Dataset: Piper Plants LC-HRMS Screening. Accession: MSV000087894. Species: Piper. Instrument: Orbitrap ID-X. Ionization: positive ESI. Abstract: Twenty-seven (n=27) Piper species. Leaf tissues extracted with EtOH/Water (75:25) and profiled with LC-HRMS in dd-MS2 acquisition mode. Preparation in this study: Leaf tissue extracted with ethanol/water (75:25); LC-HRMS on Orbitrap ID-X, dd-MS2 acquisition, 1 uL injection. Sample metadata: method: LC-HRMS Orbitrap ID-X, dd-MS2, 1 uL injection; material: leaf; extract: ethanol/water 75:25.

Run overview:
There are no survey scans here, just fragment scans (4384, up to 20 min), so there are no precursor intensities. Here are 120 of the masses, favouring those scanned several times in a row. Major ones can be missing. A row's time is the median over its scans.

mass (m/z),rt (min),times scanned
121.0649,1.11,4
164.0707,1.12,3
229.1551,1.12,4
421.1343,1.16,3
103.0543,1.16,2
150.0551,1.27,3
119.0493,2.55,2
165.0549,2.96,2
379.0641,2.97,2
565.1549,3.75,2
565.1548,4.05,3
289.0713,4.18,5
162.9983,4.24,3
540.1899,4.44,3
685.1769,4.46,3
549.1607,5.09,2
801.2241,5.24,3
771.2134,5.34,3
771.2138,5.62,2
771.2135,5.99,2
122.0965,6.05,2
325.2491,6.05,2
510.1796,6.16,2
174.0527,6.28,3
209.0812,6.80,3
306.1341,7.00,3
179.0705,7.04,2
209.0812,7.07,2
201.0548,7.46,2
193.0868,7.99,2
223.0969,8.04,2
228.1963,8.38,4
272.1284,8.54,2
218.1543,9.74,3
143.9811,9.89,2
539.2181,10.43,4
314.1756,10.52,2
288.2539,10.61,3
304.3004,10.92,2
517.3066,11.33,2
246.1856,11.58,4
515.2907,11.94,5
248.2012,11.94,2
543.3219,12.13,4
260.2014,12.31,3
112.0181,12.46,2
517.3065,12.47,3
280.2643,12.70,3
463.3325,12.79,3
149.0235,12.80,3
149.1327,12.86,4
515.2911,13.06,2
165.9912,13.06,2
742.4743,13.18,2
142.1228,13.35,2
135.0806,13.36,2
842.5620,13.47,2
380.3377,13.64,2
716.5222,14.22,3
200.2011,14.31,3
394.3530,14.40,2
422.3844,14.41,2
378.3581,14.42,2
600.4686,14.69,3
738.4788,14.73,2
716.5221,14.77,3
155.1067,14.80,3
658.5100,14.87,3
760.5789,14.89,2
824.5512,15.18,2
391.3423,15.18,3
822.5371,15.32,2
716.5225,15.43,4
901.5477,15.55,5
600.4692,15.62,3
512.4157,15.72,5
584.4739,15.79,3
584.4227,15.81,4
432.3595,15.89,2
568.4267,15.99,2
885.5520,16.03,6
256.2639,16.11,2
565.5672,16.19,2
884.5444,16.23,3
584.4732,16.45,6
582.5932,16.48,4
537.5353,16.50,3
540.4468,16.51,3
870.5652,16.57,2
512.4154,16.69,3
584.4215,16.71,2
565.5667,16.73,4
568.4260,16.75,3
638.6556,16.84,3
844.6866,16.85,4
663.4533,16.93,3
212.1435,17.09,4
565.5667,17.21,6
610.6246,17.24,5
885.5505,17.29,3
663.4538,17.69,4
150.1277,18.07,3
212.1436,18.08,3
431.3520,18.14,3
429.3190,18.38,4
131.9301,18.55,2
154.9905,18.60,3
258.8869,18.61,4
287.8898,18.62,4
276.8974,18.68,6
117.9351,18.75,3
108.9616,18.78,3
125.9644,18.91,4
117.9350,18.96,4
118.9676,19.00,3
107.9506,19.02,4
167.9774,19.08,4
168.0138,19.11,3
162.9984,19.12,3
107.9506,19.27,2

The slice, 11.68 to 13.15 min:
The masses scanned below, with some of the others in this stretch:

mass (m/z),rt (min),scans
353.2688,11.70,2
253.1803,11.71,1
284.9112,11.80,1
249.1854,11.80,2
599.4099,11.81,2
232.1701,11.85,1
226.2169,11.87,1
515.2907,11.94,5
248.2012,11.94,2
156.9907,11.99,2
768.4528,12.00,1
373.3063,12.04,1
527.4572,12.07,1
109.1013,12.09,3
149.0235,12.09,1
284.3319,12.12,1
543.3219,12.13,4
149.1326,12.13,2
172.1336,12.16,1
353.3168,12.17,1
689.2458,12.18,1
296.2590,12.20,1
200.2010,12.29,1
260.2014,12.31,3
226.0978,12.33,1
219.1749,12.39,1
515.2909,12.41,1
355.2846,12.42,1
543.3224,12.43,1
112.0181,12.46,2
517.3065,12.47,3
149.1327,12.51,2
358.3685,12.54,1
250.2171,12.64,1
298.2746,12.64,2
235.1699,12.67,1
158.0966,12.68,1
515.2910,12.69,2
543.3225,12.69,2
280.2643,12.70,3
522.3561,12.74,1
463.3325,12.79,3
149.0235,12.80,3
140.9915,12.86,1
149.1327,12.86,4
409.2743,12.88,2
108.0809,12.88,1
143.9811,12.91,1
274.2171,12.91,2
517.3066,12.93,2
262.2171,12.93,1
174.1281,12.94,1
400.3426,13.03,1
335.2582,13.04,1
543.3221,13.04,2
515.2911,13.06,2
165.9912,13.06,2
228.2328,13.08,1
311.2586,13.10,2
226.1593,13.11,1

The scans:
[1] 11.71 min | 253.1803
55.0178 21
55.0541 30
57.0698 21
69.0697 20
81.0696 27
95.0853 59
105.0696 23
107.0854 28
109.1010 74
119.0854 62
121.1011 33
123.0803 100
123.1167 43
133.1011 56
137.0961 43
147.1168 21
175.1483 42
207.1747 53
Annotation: Ion C15H25O3+, likely [M+H]+ of C15H24O3; structure open.
Fragment ions:
- 207.1747: C14H23O+ (CH2O2 lost)
- 175.1483: C13H19+ (C2H6O3 lost)
- 147.1168: C11H15+
- 137.0961: C9H13O+
- 133.1011: C10H13+
- 123.1167: C9H15+
- 123.0803: C8H11O+
- 121.1011: C9H13+
- 119.0854: C9H11+
- 109.1010: C8H13+
- 107.0854: C8H11+
- 105.0696: C8H9+
- 95.0853: C7H11+
- 81.0696: C6H9+
- 69.0697: C5H9+
- 57.0698: C4H9+
- 55.0541: C4H7+
- 55.0178: C3H3O+

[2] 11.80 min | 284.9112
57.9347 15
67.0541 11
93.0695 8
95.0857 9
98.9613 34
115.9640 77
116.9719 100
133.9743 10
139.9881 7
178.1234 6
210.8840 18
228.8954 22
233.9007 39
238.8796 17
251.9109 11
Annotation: Likely inorganic or metal-containing ion.

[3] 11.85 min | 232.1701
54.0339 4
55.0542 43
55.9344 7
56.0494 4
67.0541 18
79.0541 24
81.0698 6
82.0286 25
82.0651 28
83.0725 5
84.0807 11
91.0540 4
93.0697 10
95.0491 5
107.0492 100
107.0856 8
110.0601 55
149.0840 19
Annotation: Ion C15H22NO+, likely [M+H]+ of C15H21NO; structure open. Class: Pyridines and derivatives.
Fragment ions:
- 149.0840: C9H11NO+•
- 110.0601: C6H8NO+
- 107.0856: C8H11+
- 107.0492: C7H7O+
- 95.0491: C6H7O+
- 93.0697: C7H9+
- 91.0540: C7H7+
- 84.0807: C5H10N+
- 82.0651: C5H8N+
- 82.0286: C4H4NO+
- 81.0698: C6H9+
- 79.0541: C6H7+
- 67.0541: C5H7+
- 56.0494: C3H6N+
- 55.0542: C4H7+
Possible structures for C15H21NO [M+H]+ (probability):
- 2,4,6-Decatrienoic acid dehydropiperidide, CCCC=CC=CC=CC(=O)N1C=CCCC1 0.35
- CCC(C(=O)N1C=CCCC1)C1=CC=CCC1 0.05
- not listed 0.60

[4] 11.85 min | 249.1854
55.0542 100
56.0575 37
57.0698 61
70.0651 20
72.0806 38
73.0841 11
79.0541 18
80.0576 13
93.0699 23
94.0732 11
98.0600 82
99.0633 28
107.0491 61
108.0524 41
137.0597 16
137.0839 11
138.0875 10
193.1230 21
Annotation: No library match. No confident formula. Precursor loses C4H8 to 193.1230. Small ions: 107.0491 C7H7O+, 93.0699 C7H9+, 79.0541 C6H7+, 72.0806 C4H10N+, 70.0651 C4H8N+, 57.0698 C4H9+, 55.0542 C4H7+. Possible markers: 70.0651 (proline immonium).

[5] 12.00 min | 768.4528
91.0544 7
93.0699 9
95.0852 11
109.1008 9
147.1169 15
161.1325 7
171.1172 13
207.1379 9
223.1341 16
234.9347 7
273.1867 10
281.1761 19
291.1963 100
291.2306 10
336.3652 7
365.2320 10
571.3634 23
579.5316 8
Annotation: Ion C40H66NO13+, likely [M+NH4]+ of C40H62O13; structure open.
Fragment ions:
- 571.3634: C34H51O7+
- 365.2320: C21H33O5+
- 291.2306: C19H31O2+
- 291.1963: C18H27O3+
- 281.1761: C19H23NO+•
- 207.1379: C13H19O2+
- 171.1172: C13H15+
- 161.1325: C12H17+
- 147.1169: C11H15+
- 109.1008: C8H13+
- 95.0852: C7H11+
- 93.0699: C7H9+
- 91.0544: C7H7+

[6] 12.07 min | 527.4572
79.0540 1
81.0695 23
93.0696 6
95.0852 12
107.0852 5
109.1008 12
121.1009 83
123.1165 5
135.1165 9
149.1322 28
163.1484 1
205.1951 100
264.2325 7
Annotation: Tentative composition C34H59N2O2+.
Fragment ions:
- 264.2325: C17H30NO+
- 205.1951: C15H25+
- 149.1322: C11H17+
- 135.1165: C10H15+
- 123.1165: C9H15+
- 121.1009: C9H13+
- 109.1008: C8H13+
- 107.0852: C8H11+
- 95.0852: C7H11+
- 93.0696: C7H9+
- 81.0695: C6H9+
Possible structures for C17H29NO [2M+H]+ (probability):
- CC(=O)NC1(C)CCC(C(C)=CC=CC(C)C)CC1 0.06
- CC(=O)NC12CCCC(C)(CCC3C1CC3(C)C)C2 0.04
- not listed 0.90

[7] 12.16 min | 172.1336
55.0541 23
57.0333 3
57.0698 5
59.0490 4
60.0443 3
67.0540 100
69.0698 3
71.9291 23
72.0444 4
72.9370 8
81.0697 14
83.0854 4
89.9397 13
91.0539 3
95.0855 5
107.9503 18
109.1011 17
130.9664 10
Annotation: Ion formula C9H18NO2+; adduct and structure open.
Fragment ions:
- 109.1011: C8H13+ (CH5NO2 lost)
- 95.0855: C7H11+ (C2H7NO2 lost)
- 81.0697: C6H9+ (C3H9NO2 lost)
- 72.0444: C3H6NO+
- 67.0540: C5H7+
- 59.0490: C3H7O+
- 57.0698: C4H9+
- 55.0541: C4H7+

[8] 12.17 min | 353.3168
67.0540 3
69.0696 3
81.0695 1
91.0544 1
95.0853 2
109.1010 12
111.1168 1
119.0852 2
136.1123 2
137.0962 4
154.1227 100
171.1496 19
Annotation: Ion formula C21H41N2O2+; adduct and structure open.
Fragment ions:
- 171.1496: C9H19N2O+
- 154.1227: C9H16NO+
- 109.1010: C8H13+

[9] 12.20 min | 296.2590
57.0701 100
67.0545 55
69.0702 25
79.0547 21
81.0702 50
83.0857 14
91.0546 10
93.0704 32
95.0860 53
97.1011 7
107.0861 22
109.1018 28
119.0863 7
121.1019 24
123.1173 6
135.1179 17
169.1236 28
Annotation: Ion formula C18H34NO2+; adduct and structure open.
Fragment ions:
- 123.1173: C9H15+
- 121.1019: C9H13+
- 119.0863: C9H11+
- 109.1018: C8H13+
- 107.0861: C8H11+
- 97.1011: C7H13+
- 95.0860: C7H11+
- 93.0704: C7H9+
- 91.0546: C7H7+
- 83.0857: C6H11+
- 81.0702: C6H9+
- 79.0547: C6H7+
- 69.0702: C5H9+
- 67.0545: C5H7+
- 57.0701: C4H9+

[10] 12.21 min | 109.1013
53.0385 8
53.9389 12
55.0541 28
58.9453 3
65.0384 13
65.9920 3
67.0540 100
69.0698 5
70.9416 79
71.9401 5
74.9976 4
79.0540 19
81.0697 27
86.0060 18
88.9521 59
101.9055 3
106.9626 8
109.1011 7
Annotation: Ion formula C8H13+; adduct and structure open.
Fragment ions:
- 109.1011: precursor
- 81.0697: C6H9+ (C2H4 lost)
- 79.0540: C6H7+ (C2H6 lost)
- 69.0698: C5H9+ (C3H4 lost)
- 67.0540: C5H7+ (C3H6 lost)
- 65.0384: C5H5+ (C3H8 lost)
- 55.0541: C4H7+ (C4H6 lost)
- 53.0385: C4H5+ (C4H8 lost)

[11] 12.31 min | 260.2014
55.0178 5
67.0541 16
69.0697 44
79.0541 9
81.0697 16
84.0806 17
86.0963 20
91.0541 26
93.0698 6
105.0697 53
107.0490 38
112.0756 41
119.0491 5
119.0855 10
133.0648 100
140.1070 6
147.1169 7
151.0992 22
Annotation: Ion formula C17H26NO+; adduct and structure open.
Fragment ions:
- 151.0992: C9H13NO+•
- 147.1169: C11H15+
- 140.1070: C8H14NO+
- 133.0648: C9H9O+
- 119.0855: C9H11+
- 119.0491: C8H7O+
- 112.0756: C6H10NO+
- 107.0490: C7H7O+
- 105.0697: C8H9+
- 93.0698: C7H9+
- 91.0541: C7H7+
- 86.0963: C5H12N+
- 84.0806: C5H10N+
- 81.0697: C6H9+
- 79.0541: C6H7+
- 69.0697: C5H9+
- 67.0541: C5H7+
- 55.0178: C3H3O+

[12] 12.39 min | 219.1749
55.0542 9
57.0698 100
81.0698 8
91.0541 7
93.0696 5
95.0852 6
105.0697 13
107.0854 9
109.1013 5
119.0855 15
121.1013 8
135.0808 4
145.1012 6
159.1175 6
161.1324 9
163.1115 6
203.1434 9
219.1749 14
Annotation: Tentatively 3,5-Di-tert-butyl-4-hydroxybenzyl alcohol, CC(C)(C)c1cc(CO)cc(C(C)(C)C)c1O (C15H24O2, [M+H-H2O]+).
Fragment ions:
- 219.1749: precursor
- 203.1434: C14H19O+ (CH4 lost)
- 163.1115: C11H15O+ (C4H8 lost)
- 161.1324: C12H17+ (C3H6O lost)
- 159.1175: C12H15+ (C3H8O lost)
- 145.1012: C11H13+ (C4H10O lost)
- 135.0808: C9H11O+ (C6H12 lost)
- 121.1013: C9H13+ (C6H10O lost)
- 119.0855: C9H11+
- 109.1013: C8H13+
- 107.0854: C8H11+
- 105.0697: C8H9+
- 95.0852: C7H11+
- 93.0696: C7H9+
- 91.0541: C7H7+
- 81.0698: C6H9+
- 57.0698: C4H9+
- 55.0542: C4H7+
Possible structures (probability):
- 3,5-Di-tert-butyl-4-hydroxybenzyl alcohol, CC(C)(C)c1cc(CO)cc(C(C)(C)C)c1O as [M+H-H2O]+ 0.52
- C=C1C=C(C(C)(C)C)C(=O)C(C(C)(C)C)=C1 as [M+H]+ 0.05
- not listed 0.43

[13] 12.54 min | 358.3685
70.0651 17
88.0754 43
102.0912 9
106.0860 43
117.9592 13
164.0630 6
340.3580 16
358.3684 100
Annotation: Ion formula C22H48NO2+; adduct and structure open.
Fragment ions:
- 358.3684: precursor
- 340.3580: C22H46NO+ (H2O lost)

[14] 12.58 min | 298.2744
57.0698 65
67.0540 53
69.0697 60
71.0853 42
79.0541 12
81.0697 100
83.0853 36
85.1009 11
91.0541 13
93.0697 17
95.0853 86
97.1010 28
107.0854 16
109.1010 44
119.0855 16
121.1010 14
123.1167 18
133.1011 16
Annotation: Ion formula C18H36NO2+; adduct and structure open.
Fragment ions:
- 133.1011: C10H13+
- 123.1167: C9H15+
- 121.1010: C9H13+
- 119.0855: C9H11+
- 109.1010: C8H13+
- 107.0854: C8H11+
- 97.1010: C7H13+
- 95.0853: C7H11+
- 93.0697: C7H9+
- 91.0541: C7H7+
- 85.1009: C6H13+
- 83.0853: C6H11+
- 81.0697: C6H9+
- 79.0541: C6H7+
- 71.0853: C5H11+
- 69.0697: C5H9+
- 67.0540: C5H7+
- 57.0698: C4H9+

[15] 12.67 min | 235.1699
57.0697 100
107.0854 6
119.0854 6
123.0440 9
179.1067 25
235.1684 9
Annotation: Tentatively 3,5-Ditert-butyl-4-hydroxybenzaldehyde, CC(C)(C)c1cc(C=O)cc(C(C)(C)C)c1O or a related isomer (C15H22O2, [M+H]+).
Fragment ions:
- 235.1684: precursor
- 179.1067: C11H15O2+ (C4H8 lost)
- 123.0440: C7H7O2+
- 119.0854: C9H11+
- 107.0854: C8H11+
- 57.0697: C4H9+
Possible structures for C15H22O2 [M+H]+ (probability):
- 3,5-Ditert-butyl-4-hydroxybenzaldehyde, CC(C)(C)c1cc(C=O)cc(C(C)(C)C)c1O 0.41
- 3,5-Di-tert-butylsalicylaldehyde, CC(C)(C)c1cc(C=O)c(O)c(C(C)(C)C)c1 0.06
- not listed 0.53

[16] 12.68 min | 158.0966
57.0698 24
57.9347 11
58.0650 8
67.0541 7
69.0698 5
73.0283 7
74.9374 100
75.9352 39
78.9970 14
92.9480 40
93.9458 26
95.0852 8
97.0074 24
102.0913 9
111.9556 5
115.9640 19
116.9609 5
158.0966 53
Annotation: Tentative composition C11H12N+. Possibly formed in the source. Much of the strong signal is not assigned to this ion.

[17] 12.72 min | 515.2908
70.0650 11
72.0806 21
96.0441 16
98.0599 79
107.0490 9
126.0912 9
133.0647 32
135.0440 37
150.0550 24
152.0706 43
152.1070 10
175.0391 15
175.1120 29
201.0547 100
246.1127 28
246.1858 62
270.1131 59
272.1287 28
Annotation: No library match. Tentative formulas, best first: C32H39N2O4+, score 0.49. Small ions: 152.1070 C9H14NO+, 152.0706 C8H10NO2+, 126.0912 C7H12NO+, 107.0490 C7H7O+, 98.0599 C5H8NO+, 96.0441 C5H6NO+, 72.0806 C4H10N+, 70.0650 C4H8N+.

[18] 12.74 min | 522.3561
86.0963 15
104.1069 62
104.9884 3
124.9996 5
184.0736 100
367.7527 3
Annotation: Fragments are those of a lysophosphatidylcholine. Mass fits LPC 18:1, C26H52NO7P, as [M+H]+.
Fragment ions:
- 184.0736: C5H15NO4P+
- 124.9996: C2H6O4P+
- 104.1069: C5H14NO+
- 86.0963: C5H12N+

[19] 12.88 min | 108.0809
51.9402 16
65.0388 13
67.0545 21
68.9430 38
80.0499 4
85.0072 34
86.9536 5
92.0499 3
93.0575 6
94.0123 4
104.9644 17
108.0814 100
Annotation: Ion formula C7H10N+; adduct and structure open.

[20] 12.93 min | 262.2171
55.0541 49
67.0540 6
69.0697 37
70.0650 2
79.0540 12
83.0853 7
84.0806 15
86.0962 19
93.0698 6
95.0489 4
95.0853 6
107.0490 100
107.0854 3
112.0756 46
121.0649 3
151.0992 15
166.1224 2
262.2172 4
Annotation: Ion formula C17H28NO+; adduct and structure open. Class: Piperidines.
Fragment ions:
- 262.2172: precursor
- 151.0992: C9H13NO+•
- 112.0756: C6H10NO+
- 107.0490: C7H7O+
- 95.0853: C7H11+
- 93.0698: C7H9+
- 86.0962: C5H12N+
- 84.0806: C5H10N+
- 83.0853: C6H11+
- 79.0540: C6H7+
- 69.0697: C5H9+
- 67.0540: C5H7+
- 55.0541: C4H7+

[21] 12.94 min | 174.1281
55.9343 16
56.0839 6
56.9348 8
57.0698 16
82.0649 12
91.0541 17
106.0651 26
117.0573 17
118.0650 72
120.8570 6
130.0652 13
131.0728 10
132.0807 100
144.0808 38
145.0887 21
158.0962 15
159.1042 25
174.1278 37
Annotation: Putatively 2,2,4-Trimethyl-1,2-dihydroquinoline (C12H15N, [M+H]+): CC1=CC(C)(C)Nc2ccccc21. Class: Quinolines and derivatives.
Fragment ions:
- 174.1278: precursor
- 159.1042: C11H13N+•
- 158.0962: C11H12N+ (CH4 lost)
- 145.0887: C10H11N+•
- 144.0808: C10H10N+ (C2H6 lost)
- 132.0807: C9H10N+ (C3H6 lost)
- 130.0652: C9H8N+ (C3H8 lost)
- 118.0650: C8H8N+ (C4H8 lost)
- 117.0573: C8H7N+•
- 106.0651: C7H8N+ (C5H8 lost)
- 91.0541: C7H7+ (C5H9N lost)
- 57.0698: C4H9+

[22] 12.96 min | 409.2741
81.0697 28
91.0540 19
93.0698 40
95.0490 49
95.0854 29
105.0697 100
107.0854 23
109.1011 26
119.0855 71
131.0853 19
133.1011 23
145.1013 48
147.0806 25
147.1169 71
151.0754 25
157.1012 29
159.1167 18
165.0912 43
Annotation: Ion formula C27H37O3+; adduct and structure open. Class: Prenol lipids.
Fragment ions:
- 165.0912: C10H13O2+
- 159.1167: C12H15+
- 157.1012: C12H13+
- 151.0754: C9H11O2+
- 147.1169: C11H15+
- 147.0806: C10H11O+
- 145.1013: C11H13+
- 133.1011: C10H13+
- 131.0853: C10H11+
- 119.0855: C9H11+
- 109.1011: C8H13+
- 107.0854: C8H11+
- 105.0697: C8H9+
- 95.0854: C7H11+
- 95.0490: C6H7O+
- 93.0698: C7H9+
- 91.0540: C7H7+
- 81.0697: C6H9+

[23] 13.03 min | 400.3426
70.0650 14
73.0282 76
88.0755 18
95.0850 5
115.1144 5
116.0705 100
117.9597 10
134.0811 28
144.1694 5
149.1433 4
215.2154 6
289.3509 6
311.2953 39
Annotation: Ion formula C23H46NO4+; adduct and structure open.
Fragment ions:
- 311.2953: C20H39O2+ (C3H7NO2 lost)
- 134.0811: C5H12NO3+
- 116.0705: C5H10NO2+
- 95.0850: C7H11+
- 88.0755: C4H10NO+
- 73.0282: C3H5O2+
- 70.0650: C4H8N+

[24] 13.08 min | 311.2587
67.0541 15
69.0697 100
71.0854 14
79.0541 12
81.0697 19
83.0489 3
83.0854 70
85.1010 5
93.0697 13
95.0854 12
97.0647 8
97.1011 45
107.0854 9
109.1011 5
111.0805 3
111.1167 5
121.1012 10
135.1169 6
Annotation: Ion formula C19H35O3+; adduct and structure open. Class: Glycerolipids.
Fragment ions:
- 135.1169: C10H15+
- 121.1012: C9H13+
- 111.1167: C8H15+
- 109.1011: C8H13+
- 107.0854: C8H11+
- 97.1011: C7H13+
- 97.0647: C6H9O+
- 95.0854: C7H11+
- 93.0697: C7H9+
- 85.1010: C6H13+
- 83.0854: C6H11+
- 81.0697: C6H9+
- 79.0541: C6H7+
- 71.0854: C5H11+
- 69.0697: C5H9+
- 67.0541: C5H7+

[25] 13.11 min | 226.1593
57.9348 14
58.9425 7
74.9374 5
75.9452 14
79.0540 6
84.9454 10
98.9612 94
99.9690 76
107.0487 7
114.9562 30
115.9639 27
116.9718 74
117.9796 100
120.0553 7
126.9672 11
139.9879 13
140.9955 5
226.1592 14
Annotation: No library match. No confident formula. Small ions: 79.0540 C6H7+.

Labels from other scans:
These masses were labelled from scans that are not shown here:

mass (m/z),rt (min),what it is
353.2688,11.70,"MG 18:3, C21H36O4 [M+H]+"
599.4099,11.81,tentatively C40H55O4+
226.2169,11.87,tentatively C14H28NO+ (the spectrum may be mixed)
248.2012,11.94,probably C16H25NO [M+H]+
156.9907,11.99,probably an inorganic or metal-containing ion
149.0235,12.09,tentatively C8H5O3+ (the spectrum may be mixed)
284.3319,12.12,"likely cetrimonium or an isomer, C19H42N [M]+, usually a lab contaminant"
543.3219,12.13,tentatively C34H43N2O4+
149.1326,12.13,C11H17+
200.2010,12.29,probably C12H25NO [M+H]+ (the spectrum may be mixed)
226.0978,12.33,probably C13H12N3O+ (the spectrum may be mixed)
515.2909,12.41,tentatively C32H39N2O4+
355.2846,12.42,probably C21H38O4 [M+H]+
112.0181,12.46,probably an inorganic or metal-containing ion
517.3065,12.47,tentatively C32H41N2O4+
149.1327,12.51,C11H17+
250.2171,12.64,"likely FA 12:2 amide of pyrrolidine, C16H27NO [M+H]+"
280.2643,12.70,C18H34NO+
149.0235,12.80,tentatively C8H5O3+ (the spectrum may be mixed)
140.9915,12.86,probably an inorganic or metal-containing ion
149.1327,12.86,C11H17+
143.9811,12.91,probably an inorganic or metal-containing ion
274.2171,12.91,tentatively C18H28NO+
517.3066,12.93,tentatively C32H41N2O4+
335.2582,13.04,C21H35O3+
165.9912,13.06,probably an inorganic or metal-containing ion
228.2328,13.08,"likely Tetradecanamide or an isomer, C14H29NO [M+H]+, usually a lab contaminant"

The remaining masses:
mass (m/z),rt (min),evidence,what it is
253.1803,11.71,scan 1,probably C15H24O3 [M+H]+
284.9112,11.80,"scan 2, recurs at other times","probably an inorganic or metal-containing ion (perhaps background, or a peak's tail)"
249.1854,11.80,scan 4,unassigned
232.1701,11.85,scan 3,probably C15H21NO [M+H]+
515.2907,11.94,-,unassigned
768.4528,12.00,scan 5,probably C40H62O13 [M+NH4]+
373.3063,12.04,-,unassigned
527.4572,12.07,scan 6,tentatively C34H59N2O2+
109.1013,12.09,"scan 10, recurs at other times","C8H13+ (perhaps background, or a peak's tail)"
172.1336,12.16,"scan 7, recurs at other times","C9H18NO2+ (perhaps background, or a peak's tail)"
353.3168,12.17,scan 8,C21H41N2O2+
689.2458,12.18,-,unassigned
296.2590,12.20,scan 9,C18H34NO2+
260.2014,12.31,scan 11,C17H26NO+
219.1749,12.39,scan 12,"tentatively 3,5-Di-tert-butyl-4-hydroxybenzyl alcohol, C15H24O2 [M+H-H2O]+, usually a lab contaminant"
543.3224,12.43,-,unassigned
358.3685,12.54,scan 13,C22H48NO2+
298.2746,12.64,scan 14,C18H36NO2+
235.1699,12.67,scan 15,"tentatively 3,5-Ditert-butyl-4-hydroxybenzaldehyde or an isomer, C15H22O2 [M+H]+, usually a lab contaminant"
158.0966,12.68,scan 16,tentatively C11H12N+ (the spectrum may be mixed)
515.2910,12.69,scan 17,unassigned
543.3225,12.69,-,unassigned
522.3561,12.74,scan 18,"LPC 18:1, C26H52NO7P [M+H]+"
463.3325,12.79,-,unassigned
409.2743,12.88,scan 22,C27H37O3+
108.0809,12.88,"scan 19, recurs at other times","probably C7H10N+ (perhaps background, or a peak's tail)"
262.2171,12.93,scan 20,C17H28NO+
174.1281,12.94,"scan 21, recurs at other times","putatively 2,2,4-Trimethyl-1,2-dihydroquinoline, C12H15N [M+H]+, usually a lab contaminant (perhaps background, or a peak's tail)"
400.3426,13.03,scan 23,C23H46NO4+
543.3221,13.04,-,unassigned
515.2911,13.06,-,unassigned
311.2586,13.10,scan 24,C19H35O3+
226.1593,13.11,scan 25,unassigned